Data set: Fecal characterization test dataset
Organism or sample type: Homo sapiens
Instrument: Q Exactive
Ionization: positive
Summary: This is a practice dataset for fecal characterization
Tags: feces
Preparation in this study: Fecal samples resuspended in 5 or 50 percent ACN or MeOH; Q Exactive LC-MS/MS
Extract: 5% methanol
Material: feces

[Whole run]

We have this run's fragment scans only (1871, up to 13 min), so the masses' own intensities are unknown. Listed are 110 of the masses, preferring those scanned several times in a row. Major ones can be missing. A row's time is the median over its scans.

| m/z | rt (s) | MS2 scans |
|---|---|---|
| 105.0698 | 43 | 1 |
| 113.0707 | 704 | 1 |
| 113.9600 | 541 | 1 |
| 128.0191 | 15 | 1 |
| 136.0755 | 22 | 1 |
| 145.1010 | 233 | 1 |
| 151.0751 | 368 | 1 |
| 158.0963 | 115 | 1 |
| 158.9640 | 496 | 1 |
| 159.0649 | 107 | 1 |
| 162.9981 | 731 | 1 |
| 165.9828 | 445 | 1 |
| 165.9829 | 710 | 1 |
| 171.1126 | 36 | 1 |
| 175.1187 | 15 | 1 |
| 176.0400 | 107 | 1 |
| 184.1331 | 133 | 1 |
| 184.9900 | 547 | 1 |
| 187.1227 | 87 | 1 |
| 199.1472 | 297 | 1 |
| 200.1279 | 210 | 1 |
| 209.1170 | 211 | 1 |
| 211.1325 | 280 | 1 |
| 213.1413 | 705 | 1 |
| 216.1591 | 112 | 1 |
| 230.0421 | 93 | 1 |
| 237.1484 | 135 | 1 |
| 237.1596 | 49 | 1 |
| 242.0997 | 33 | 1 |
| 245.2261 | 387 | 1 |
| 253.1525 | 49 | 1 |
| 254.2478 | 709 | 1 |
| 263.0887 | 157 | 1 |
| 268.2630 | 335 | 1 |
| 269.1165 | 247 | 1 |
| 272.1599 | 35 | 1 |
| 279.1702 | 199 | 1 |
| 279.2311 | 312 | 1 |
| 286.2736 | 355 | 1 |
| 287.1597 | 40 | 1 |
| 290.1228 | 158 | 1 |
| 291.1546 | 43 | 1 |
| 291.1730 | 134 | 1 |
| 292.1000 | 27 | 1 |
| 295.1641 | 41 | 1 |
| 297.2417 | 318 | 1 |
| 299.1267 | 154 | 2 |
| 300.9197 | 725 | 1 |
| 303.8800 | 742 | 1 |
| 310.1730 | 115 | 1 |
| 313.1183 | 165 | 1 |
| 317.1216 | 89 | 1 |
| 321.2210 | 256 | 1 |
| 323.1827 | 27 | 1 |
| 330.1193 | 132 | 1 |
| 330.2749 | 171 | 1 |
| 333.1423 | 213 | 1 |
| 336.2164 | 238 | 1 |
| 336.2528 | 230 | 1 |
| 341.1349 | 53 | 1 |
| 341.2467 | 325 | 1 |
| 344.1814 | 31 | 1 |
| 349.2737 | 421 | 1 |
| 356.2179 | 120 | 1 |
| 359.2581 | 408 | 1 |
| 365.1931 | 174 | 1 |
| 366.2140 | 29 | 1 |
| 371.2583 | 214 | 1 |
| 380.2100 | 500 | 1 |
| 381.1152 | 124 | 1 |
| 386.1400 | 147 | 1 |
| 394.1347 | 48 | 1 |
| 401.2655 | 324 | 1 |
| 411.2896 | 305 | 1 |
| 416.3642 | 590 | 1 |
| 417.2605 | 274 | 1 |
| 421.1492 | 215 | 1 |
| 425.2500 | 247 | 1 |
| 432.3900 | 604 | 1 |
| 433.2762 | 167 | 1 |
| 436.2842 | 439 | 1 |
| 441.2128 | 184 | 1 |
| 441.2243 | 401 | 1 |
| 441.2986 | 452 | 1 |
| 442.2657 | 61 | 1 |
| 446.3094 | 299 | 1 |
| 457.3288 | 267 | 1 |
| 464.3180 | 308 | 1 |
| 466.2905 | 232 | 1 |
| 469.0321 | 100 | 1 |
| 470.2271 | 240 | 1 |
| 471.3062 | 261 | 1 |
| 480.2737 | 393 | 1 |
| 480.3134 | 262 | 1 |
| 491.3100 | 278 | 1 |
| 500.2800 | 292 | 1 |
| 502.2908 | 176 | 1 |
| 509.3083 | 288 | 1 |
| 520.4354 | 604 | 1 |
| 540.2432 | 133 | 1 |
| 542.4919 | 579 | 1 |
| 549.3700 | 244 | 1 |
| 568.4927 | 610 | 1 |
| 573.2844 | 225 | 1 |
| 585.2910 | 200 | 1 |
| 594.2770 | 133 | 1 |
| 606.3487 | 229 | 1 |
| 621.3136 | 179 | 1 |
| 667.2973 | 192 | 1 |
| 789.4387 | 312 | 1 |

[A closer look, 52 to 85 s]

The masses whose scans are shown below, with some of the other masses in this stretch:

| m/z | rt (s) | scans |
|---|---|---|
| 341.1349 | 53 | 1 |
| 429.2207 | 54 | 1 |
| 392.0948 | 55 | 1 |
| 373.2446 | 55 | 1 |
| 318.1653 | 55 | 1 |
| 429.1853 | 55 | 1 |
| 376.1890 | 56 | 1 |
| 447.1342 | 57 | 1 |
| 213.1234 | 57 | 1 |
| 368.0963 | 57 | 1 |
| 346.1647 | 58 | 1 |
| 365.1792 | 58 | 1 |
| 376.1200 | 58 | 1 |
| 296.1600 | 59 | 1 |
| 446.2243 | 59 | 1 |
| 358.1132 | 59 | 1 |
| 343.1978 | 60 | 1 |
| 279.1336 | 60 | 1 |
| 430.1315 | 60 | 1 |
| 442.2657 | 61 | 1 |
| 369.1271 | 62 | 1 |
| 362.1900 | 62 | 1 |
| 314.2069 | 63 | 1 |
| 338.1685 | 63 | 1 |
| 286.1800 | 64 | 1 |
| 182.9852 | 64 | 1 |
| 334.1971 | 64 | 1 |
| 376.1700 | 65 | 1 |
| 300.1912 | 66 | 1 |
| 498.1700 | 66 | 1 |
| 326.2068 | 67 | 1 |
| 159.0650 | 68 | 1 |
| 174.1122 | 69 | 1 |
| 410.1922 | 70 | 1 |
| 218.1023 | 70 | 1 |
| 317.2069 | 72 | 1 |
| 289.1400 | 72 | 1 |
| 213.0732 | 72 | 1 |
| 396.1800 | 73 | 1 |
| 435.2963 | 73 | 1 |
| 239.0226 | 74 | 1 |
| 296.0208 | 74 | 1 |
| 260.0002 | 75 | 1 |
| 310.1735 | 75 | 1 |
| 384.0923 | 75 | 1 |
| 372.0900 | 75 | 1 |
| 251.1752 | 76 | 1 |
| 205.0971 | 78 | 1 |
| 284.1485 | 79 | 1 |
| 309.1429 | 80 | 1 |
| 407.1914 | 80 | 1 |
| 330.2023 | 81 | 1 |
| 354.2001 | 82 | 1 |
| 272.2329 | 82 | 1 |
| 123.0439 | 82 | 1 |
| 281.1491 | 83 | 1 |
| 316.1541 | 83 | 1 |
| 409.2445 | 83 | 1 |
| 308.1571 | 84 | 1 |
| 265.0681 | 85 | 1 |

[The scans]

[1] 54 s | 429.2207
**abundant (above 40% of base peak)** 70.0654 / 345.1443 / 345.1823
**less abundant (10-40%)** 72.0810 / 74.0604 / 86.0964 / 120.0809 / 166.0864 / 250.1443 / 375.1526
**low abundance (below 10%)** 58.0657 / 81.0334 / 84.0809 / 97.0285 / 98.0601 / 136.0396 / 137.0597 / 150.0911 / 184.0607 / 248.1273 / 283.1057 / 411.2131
By mass alone: 166.0864 C9H12NO2+, 150.0911 C9H12NO+, 120.0809 C8H10N+, 98.0601 C5H8NO+, 97.0285 C5H5O2+, 86.0964 C5H12N+, 84.0809 C5H10N+, 81.0334 C5H5O+, 74.0604 C3H8NO+, 72.0810 C4H10N+, 70.0654 C4H8N+, 58.0657 C3H8N+. Commonly read as 120.0809 (phenylalanine immonium), 70.0654 (proline immonium), though other structures fit. No confident formula. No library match.

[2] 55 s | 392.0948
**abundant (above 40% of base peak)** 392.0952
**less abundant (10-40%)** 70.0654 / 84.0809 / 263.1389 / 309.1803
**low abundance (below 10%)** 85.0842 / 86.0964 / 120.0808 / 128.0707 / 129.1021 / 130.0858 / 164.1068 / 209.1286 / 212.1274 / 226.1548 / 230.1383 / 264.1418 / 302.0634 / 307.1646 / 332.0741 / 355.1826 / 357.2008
Precursor loses C2H4O2 to 332.0741. By mass alone: 164.1068 C10H14NO+, 129.1021 C6H13N2O+, 128.0707 C6H10NO2+, 120.0808 C8H10N+, 86.0964 C5H12N+, 84.0809 C5H10N+, 70.0654 C4H8N+. Commonly read as 84.0809 (lysine or pipecolate immonium), 70.0654 (proline immonium), though other structures fit. No confident formula. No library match.

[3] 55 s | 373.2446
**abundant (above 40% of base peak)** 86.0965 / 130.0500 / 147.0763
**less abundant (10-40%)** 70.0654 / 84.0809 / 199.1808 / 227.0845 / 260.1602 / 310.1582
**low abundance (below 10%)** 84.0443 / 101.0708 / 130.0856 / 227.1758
Tentatively Ile-Ile-Gln, CCC(C)C(N)C(=O)NC(C(=O)NC(CCC(N)=O)C(=O)O)C(C)CC or a related isomer (C17H32N4O5, [M+H]+).
Peak formulas, by exact mass: 70.0654 C4H8N+; 84.0443 C4H6NO+; 84.0809 C5H10N+; 86.0965 C5H12N+; 101.0708 C4H9N2O+; 130.0500 C5H8NO3+; 147.0763 C5H11N2O3+; 199.1808 C11H23N2O+; 227.1758 C12H23N2O2+; 260.1602 C11H22N3O4+
Chance of each structure for C17H32N4O5 [M+H]+: 12% Ile-Ile-Gln, CCC(C)C(N)C(=O)NC(C(=O)NC(CCC(N)=O)C(=O)O)C(C)CC; 4% Ile-Leu-Gln, CCC(C)C(N)C(=O)NC(CC(C)C)C(=O)NC(CCC(N)=O)C(=O)O; 3% Leu-Leu-Gln, CC(C)CC(N)C(=O)NC(CC(C)C)C(=O)NC(CCC(N)=O)C(=O)O; 81% other

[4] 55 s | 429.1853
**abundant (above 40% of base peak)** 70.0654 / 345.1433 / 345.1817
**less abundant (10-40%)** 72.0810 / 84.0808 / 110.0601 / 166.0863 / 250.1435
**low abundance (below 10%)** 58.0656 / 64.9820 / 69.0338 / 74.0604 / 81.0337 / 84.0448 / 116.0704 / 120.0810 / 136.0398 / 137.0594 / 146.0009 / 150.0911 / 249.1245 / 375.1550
By mass alone: 150.0911 C9H12NO+, 120.0810 C8H10N+, 116.0704 C5H10NO2+, 110.0601 C6H8NO+, 84.0808 C5H10N+, 84.0448 C4H6NO+, 81.0337 C5H5O+, 74.0604 C3H8NO+, 72.0810 C4H10N+, 70.0654 C4H8N+, 69.0338 C4H5O+, 58.0656 C3H8N+. Commonly read as 70.0654 (proline immonium), though other structures fit. Formula candidates: C19H29N2O9+, score 0.28. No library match.

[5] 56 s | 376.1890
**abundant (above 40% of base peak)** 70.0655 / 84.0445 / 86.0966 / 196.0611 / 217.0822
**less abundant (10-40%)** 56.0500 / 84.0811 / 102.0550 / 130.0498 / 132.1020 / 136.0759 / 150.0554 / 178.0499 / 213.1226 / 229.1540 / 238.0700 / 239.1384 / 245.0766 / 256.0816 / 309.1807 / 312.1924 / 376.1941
By mass alone: 136.0759 C8H10NO+, 132.1020 C6H14NO2+, 130.0498 C5H8NO3+, 102.0550 C4H8NO2+, 86.0966 C5H12N+, 84.0811 C5H10N+, 84.0445 C4H6NO+, 70.0655 C4H8N+, 56.0500 C3H6N+. Commonly read as 136.0759 (tyrosine immonium), 86.0966 (leucine or isoleucine immonium), 84.0811 (lysine or pipecolate immonium), though other structures fit. Formula candidates: C16H30N3O5S+, score 0.45. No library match.

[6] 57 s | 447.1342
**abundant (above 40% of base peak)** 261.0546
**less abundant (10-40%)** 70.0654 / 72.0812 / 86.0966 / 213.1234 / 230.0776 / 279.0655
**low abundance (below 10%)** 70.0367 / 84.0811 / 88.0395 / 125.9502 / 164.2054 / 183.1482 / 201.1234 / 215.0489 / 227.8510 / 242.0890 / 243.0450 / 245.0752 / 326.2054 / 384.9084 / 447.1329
By mass alone: 86.0966 C5H12N+, 72.0812 C4H10N+, 70.0654 C4H8N+. Commonly read as 86.0966 (leucine or isoleucine immonium), 70.0654 (proline immonium), though other structures fit. No confident formula. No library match.

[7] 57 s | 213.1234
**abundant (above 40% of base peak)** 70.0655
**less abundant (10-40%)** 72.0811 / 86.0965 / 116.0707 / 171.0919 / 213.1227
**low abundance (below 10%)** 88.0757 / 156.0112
Tentatively Pro-Pro, O=C(O)C1CCCN1C(=O)C1CCCN1 or a related isomer (C10H16N2O3, [M+H]+). Likely class: Carboxylic acids and derivatives.
Peak formulas, by exact mass: 70.0655 C4H8N+; 72.0811 C4H10N+; 86.0965 C5H12N+; 88.0757 C4H10NO+; 116.0707 C5H10NO2+ (loss of C5H7NO); 213.1227 C10H17N2O3+ precursor

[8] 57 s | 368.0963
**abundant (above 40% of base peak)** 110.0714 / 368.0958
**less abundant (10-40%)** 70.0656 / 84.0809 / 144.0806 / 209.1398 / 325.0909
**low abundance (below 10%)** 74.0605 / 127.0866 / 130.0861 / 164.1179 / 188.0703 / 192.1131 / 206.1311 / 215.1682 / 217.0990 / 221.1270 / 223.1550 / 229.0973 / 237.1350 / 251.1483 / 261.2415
Precursor loses HNCO to 325.0909. By mass alone: 164.1179 C9H14N3+, 144.0806 C10H10N+, 130.0861 C6H12NO2+, 127.0866 C6H11N2O+, 110.0714 C5H8N3+, 84.0809 C5H10N+, 74.0605 C3H8NO+, 70.0656 C4H8N+. Commonly read as 110.0714 (histidine immonium), 84.0809 (lysine or pipecolate immonium), 70.0656 (proline immonium), though other structures fit. No confident formula. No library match.

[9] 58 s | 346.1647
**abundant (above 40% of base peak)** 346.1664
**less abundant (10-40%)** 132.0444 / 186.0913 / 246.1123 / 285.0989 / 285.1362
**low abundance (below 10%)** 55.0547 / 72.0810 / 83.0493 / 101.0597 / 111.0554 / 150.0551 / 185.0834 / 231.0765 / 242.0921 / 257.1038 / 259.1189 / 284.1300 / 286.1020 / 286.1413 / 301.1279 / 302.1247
Formula candidates: C19H24NO5+, score 0.77. Assuming C19H24NO5+: assigned ions: 246.1123 C14H16NO3+, 186.0913 C12H12NO+, 150.0551 C8H8NO2+, 132.0444 C8H6NO+, 101.0597 C5H9O2+, 83.0493 C5H7O+, 72.0810 C4H10N+, 55.0547 C4H7+. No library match.

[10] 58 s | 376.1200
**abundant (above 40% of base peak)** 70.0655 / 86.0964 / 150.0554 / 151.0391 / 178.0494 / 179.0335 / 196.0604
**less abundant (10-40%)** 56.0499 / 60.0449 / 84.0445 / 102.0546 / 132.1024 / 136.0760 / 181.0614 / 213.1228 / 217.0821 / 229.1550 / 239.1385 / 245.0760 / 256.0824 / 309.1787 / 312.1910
By mass alone: 136.0760 C8H10NO+, 132.1024 C6H14NO2+, 102.0546 C4H8NO2+, 86.0964 C5H12N+, 84.0445 C4H6NO+, 70.0655 C4H8N+, 60.0449 C2H6NO+, 56.0499 C3H6N+. Commonly read as 136.0760 (tyrosine immonium), 86.0964 (leucine or isoleucine immonium), 84.0445 (glutamate or glutamine fragment), though other structures fit. No confident formula. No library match.

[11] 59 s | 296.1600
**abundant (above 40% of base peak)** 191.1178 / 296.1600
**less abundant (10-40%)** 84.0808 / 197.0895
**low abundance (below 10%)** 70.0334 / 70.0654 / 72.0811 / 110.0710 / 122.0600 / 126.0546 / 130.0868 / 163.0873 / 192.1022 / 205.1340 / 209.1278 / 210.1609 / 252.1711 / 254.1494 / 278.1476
Best ion formula, uncertain: C14H22N3O4+. This ion alone may not settle the call.
Peak formulas, by exact mass: 70.0654 C4H8N+; 72.0811 C4H10N+; 84.0808 C5H10N+; 110.0710 C5H8N3+; 122.0600 C7H8NO+; 126.0546 C6H8NO2+; 130.0868 C6H12NO2+; 163.0873 C9H11N2O+; 191.1178 C11H15N2O+; 192.1022 C11H14NO2+; 205.1340 C12H17N2O+ (loss of C2H5NO3); 209.1278 C11H17N2O2+ (loss of C3H5NO2); 252.1711 C13H22N3O2+ (loss of CO2); 254.1494 C12H20N3O3+ (loss of C2H2O); 296.1600 C14H22N3O4+ precursor

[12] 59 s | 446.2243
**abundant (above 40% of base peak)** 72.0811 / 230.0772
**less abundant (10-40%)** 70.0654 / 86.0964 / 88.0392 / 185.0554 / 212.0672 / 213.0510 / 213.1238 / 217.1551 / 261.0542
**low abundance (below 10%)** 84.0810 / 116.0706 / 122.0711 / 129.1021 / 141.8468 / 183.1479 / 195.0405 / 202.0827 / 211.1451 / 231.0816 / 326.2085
C18H32N5O8+; most likely C18H31N5O8 as [M+H]+. No structure assigned. Likely class: Polypeptides. This scan alone may not settle the call.
Peak formulas, by exact mass: 70.0654 C4H8N+; 72.0811 C4H10N+; 84.0810 C5H10N+; 86.0964 C5H12N+; 88.0392 C3H6NO2+; 116.0706 C5H10NO2+; 122.0711 C6H8N3+; 129.1021 C6H13N2O+; 185.0554 C7H9N2O4+; 195.0405 C8H7N2O4+; 202.0827 C7H12N3O4+; 212.0672 C8H10N3O4+; 213.0510 C8H9N2O5+; 213.1238 C10H17N2O3+; 217.1551 C10H21N2O3+; 230.0772 C8H12N3O5+; 326.2085 C16H28N3O4+
Chance of each structure for C18H31N5O8 [M+H]+: 15% CC(C)C(NC(=O)C(NC(=O)C(CC(N)=O)NC(=O)C(N)CC(=O)O)C(C)C)C(=O)O (in silico); 85% other

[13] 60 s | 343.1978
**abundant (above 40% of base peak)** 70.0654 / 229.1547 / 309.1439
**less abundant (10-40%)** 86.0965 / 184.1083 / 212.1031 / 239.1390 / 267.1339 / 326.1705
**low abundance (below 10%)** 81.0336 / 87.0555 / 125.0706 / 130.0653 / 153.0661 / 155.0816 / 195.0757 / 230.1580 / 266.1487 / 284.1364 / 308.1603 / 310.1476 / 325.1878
Tentatively Asn-Pro-Ile, CCC(C)C(NC(=O)C1CCCN1C(=O)C(N)CC(N)=O)C(=O)O or a related isomer (C15H26N4O5, [M+H]+).
Peak formulas, by exact mass: 70.0654 C4H8N+; 81.0336 C5H5O+; 86.0965 C5H12N+; 87.0555 C3H7N2O+; 125.0706 C6H9N2O+; 153.0661 C7H9N2O2+; 155.0816 C7H11N2O2+; 184.1083 C8H14N3O2+; 195.0757 C9H11N2O3+; 212.1031 C9H14N3O3+; 229.1547 C11H21N2O3+; 239.1390 C12H19N2O3+; 266.1487 C13H20N3O3+ (loss of C2H7NO2); 267.1339 C13H19N2O4+ (loss of C2H8N2O); 308.1603 C15H22N3O4+ (loss of H2O + NH3); 325.1878 C15H25N4O4+ (loss of H2O); 326.1705 C15H24N3O5+ (loss of NH3)
Chance of each structure for C15H26N4O5 [M+H]+: 14% Asn-Pro-Ile, CCC(C)C(NC(=O)C1CCCN1C(=O)C(N)CC(N)=O)C(=O)O; 8% Asn-Pro-Leu, CC(C)CC(NC(=O)C1CCCN1C(=O)C(N)CC(N)=O)C(=O)O; 78% other

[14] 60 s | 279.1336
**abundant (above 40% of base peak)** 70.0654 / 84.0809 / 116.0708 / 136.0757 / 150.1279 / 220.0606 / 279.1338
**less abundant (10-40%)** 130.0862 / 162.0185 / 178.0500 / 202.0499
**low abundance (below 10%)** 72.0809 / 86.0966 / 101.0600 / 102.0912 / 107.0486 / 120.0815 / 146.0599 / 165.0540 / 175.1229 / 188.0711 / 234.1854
Best ion formula, uncertain: C14H19N2O4+. Likely class: Carboxylic acids and derivatives.
Peak formulas, by exact mass: 70.0654 C4H8N+; 72.0809 C4H10N+; 84.0809 C5H10N+; 86.0966 C5H12N+; 101.0600 C5H9O2+; 102.0912 C5H12NO+; 107.0486 C7H7O+; 116.0708 C5H10NO2+; 120.0815 C8H10N+; 130.0862 C6H12NO2+; 136.0757 C8H10NO+; 146.0599 C9H8NO+; 150.1279 C10H16N+; 165.0540 C9H9O3+; 175.1229 C11H15N2+; 178.0500 C9H8NO3+; 188.0711 C11H10NO2+ (loss of C3H9NO2); 202.0499 C11H8NO3+; 220.0606 C11H10NO4+ (loss of C3H9N); 279.1338 C14H19N2O4+ precursor

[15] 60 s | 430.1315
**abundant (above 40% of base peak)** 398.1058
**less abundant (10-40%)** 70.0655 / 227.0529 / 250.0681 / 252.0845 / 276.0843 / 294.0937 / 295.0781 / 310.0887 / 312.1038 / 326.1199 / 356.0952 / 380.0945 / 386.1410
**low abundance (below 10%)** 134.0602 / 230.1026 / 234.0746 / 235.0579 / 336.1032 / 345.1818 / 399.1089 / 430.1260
C16H25NNaO11+; most likely C16H25NO11 as [M+Na]+. No structure assigned.
Peak formulas, by exact mass: 70.0655 C4H8N+; 134.0602 C8H8NO+; 227.0529 C8H12NaO6+; 230.1026 C10H16NO5+; 235.0579 C10H12NaO5+; 250.0681 C10H13NNaO5+; 252.0845 C10H15NNaO5+; 276.0843 C12H15NNaO5+; 294.0937 C12H17NNaO6+; 295.0781 C12H16NaO7+; 310.0887 C12H17NNaO7+; 326.1199 C13H21NNaO7+; 356.0952 C13H19NNaO9+ (loss of C3H6O2); 386.1410 C15H25NNaO9+ (loss of CO2); 398.1058 C15H21NNaO10+ (loss of CH4O)
Chance of each structure for C16H25NO11 [M+Na]+: 6% COC1(C(=O)O)CC(O)C(NC(C)=O)C(C(OC(C)=O)C(O)COC(C)=O)O1 (in silico); 5% COC1(C(=O)O)CC(OC(C)=O)C(NC(C)=O)C(C(O)C(O)COC(C)=O)O1; 89% other

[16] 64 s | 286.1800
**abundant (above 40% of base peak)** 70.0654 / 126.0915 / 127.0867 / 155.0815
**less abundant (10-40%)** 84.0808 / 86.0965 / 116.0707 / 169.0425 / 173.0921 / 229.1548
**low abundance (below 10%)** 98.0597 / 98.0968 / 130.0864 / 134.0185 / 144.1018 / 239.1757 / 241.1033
By mass alone: 126.0915 C7H12NO+, 116.0707 C5H10NO2+, 98.0597 C5H8NO+, 86.0965 C5H12N+, 84.0808 C5H10N+, 70.0654 C4H8N+. Commonly read as 86.0965 (leucine or isoleucine immonium), 84.0808 (lysine or pipecolate immonium), 70.0654 (proline immonium), though other structures fit. No confident formula. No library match.

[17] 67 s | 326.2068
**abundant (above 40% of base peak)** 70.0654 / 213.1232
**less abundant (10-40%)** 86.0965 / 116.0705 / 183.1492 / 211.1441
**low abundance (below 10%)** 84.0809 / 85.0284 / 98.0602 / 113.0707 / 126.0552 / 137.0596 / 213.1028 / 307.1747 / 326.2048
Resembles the [M+H]+ spectrum of diprotin A (CCC(C)C(N)C(=O)N1CCCC1C(=O)NC(C(=O)O)C(C)CC, m/z 342.2387); the precursor differs by -CH4. Ion C16H28N3O4+, neutral C16H27N3O4. The scaffold is a hypothesis.
Peak formulas, by exact mass: 70.0654 C4H8N+; 84.0809 C5H10N+; 86.0965 C5H12N+; 98.0602 C5H8NO+; 113.0707 C5H9N2O+; 116.0705 C5H10NO2+; 126.0552 C6H8NO2+; 183.1492 C10H19N2O+; 211.1441 C11H19N2O2+; 213.1232 C10H17N2O3+; 326.2048 C16H28N3O4+ precursor

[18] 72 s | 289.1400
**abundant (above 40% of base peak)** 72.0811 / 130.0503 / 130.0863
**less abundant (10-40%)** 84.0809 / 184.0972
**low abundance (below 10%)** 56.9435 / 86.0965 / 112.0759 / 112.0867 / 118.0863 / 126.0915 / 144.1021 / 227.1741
By mass alone: 144.1021 C7H14NO2+, 130.0863 C6H12NO2+, 130.0503 C5H8NO3+, 126.0915 C7H12NO+, 118.0863 C5H12NO2+, 112.0867 C5H10N3+, 112.0759 C6H10NO+, 86.0965 C5H12N+, 84.0809 C5H10N+, 72.0811 C4H10N+. Commonly read as 84.0809 (lysine or pipecolate immonium), though other structures fit. No confident formula. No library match.

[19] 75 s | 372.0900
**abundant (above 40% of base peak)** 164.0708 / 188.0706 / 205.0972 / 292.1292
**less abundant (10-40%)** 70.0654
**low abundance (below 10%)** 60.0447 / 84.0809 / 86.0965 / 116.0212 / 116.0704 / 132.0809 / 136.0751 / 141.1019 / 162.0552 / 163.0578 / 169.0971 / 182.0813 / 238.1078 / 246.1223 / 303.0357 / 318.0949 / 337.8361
By mass alone: 169.0971 C8H13N2O2+, 141.1019 C7H13N2O+, 116.0704 C5H10NO2+, 86.0965 C5H12N+, 70.0654 C4H8N+, 60.0447 C2H6NO+. Commonly read as 70.0654 (proline immonium), though other structures fit. No confident formula. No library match.

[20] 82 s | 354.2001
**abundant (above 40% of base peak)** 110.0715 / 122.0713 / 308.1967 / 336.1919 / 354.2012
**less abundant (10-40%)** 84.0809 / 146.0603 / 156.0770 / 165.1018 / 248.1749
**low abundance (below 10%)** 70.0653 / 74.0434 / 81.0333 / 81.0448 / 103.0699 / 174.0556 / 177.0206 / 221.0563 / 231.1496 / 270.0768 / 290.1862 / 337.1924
C17H28N3O5+; most likely C17H27N3O5 as [M+H]+. No structure assigned.
Peak formulas, by exact mass: 70.0653 C4H8N+; 81.0333 C5H5O+; 81.0448 C4H5N2+; 84.0809 C5H10N+; 110.0715 C5H8N3+; 122.0713 C6H8N3+; 146.0603 C9H8NO+; 156.0770 C6H10N3O2+; 165.1018 C9H13N2O+; 174.0556 C10H8NO2+; 231.1496 C14H19N2O+; 248.1749 C14H22N3O+; 290.1862 C16H24N3O2+ (loss of CH2O2 + H2O); 308.1967 C16H26N3O3+ (loss of CH2O2); 336.1919 C17H26N3O4+ (loss of H2O); 354.2012 C17H28N3O5+ precursor

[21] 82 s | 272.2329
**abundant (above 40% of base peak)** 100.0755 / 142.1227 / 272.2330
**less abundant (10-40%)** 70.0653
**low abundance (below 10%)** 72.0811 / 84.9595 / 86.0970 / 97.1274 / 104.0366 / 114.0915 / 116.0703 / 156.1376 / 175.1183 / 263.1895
C14H30N3O2+; most likely C14H29N3O2 as [M+H]+. No structure assigned.
Peak formulas, by exact mass: 70.0653 C4H8N+; 72.0811 C4H10N+; 86.0970 C5H12N+; 100.0755 C5H10NO+; 114.0915 C6H12NO+; 116.0703 C5H10NO2+; 142.1227 C8H16NO+; 156.1376 C9H18NO+; 272.2330 C14H30N3O2+ precursor
Chance of each structure for C14H29N3O2 [M+H]+: 16% CCCCC(=O)NCCCCNCCCNC(C)=O (in silico); 5% CCCCC(=O)NCCCNCCCCNC(C)=O (in silico); 79% other

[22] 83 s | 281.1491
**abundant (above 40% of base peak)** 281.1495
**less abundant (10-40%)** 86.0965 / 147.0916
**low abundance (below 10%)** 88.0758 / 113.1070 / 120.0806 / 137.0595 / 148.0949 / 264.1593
Best ion formula, uncertain: C14H21N2O4+.
Peak formulas, by exact mass: 86.0965 C5H12N+; 88.0758 C4H10NO+; 120.0806 C8H10N+; 137.0595 C8H9O2+; 147.0916 C9H11N2+; 281.1495 C14H21N2O4+ precursor
Chance of each structure for C14H20N2O4 [M+H]+: 13% Cc1cc2ncn(CC(O)C(O)C(O)CO)c2cc1C (in silico); 87% other

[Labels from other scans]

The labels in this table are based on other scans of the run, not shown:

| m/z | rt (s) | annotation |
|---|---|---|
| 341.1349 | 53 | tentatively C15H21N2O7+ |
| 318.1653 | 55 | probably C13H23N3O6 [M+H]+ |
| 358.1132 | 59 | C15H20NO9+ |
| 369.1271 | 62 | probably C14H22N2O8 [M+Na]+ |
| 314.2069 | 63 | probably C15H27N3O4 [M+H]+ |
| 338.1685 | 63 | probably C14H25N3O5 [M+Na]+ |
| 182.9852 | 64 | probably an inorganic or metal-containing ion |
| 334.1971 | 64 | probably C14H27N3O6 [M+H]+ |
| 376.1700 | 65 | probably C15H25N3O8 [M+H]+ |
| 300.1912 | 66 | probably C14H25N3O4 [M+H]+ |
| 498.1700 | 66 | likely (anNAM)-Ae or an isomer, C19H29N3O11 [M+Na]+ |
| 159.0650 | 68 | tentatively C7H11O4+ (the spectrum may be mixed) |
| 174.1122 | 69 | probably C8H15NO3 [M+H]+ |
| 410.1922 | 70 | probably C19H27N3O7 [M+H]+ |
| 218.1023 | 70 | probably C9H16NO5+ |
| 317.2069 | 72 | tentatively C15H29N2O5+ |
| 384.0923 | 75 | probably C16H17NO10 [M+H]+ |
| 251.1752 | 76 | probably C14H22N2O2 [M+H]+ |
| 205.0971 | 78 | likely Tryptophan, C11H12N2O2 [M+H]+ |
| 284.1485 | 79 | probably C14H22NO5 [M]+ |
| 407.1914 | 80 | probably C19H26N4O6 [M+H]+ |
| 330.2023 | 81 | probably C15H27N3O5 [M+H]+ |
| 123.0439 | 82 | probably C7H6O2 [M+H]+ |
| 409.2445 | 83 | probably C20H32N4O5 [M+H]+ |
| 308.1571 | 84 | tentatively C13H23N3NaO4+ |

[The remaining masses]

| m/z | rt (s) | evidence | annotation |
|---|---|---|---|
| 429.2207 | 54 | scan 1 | unknown |
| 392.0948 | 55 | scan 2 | unknown |
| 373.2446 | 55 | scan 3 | tentatively Ile-Ile-Gln or an isomer, C17H32N4O5 [M+H]+ |
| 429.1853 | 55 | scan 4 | unknown |
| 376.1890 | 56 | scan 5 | unknown |
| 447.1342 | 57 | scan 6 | unknown |
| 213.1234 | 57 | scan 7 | tentatively Pro-Pro or an isomer, C10H16N2O3 [M+H]+ |
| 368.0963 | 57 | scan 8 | unknown |
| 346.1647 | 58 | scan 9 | unknown |
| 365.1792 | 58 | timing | probably [M+Na]+ of the molecule that gives 343.1978 (tentatively Asn-Pro-Ile or an isomer) |
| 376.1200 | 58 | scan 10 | unknown |
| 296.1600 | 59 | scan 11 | tentatively C14H22N3O4+ |
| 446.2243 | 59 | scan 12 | probably C18H31N5O8 [M+H]+ |
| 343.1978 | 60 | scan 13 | tentatively Asn-Pro-Ile or an isomer, C15H26N4O5 [M+H]+ |
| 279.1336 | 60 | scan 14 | tentatively C14H19N2O4+ |
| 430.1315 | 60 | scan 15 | probably C16H25NO11 [M+Na]+ |
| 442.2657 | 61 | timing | probably [2M+NH4]+ of the molecule that gives 213.1234 (tentatively Pro-Pro or an isomer) |
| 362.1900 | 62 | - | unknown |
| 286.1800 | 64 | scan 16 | unknown |
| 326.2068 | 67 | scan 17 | probably C16H27N3O4 [M+H]+ |
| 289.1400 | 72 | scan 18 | unknown |
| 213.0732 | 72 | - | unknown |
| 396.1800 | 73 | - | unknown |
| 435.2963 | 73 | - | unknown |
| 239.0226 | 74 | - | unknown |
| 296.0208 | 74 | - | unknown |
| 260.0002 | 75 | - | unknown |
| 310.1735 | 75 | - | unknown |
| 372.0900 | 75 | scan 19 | unknown |
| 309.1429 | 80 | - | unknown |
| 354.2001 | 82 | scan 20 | probably C17H27N3O5 [M+H]+ |
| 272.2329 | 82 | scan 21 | probably C14H29N3O2 [M+H]+ |
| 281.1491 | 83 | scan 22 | tentatively C14H21N2O4+ |
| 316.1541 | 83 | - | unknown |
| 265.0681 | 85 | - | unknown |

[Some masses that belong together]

- At 57 s, 2 masses probably come from one molecule, tentatively Pro-Pro or an isomer (C10H16N2O3): 213.1234 [M+H]+ and 442.2657 [2M+NH4]+.
- At 60 s, 2 masses probably come from one molecule, tentatively Asn-Pro-Ile or an isomer (C15H26N4O5): 343.1978 [M+H]+ and 365.1792 [M+Na]+.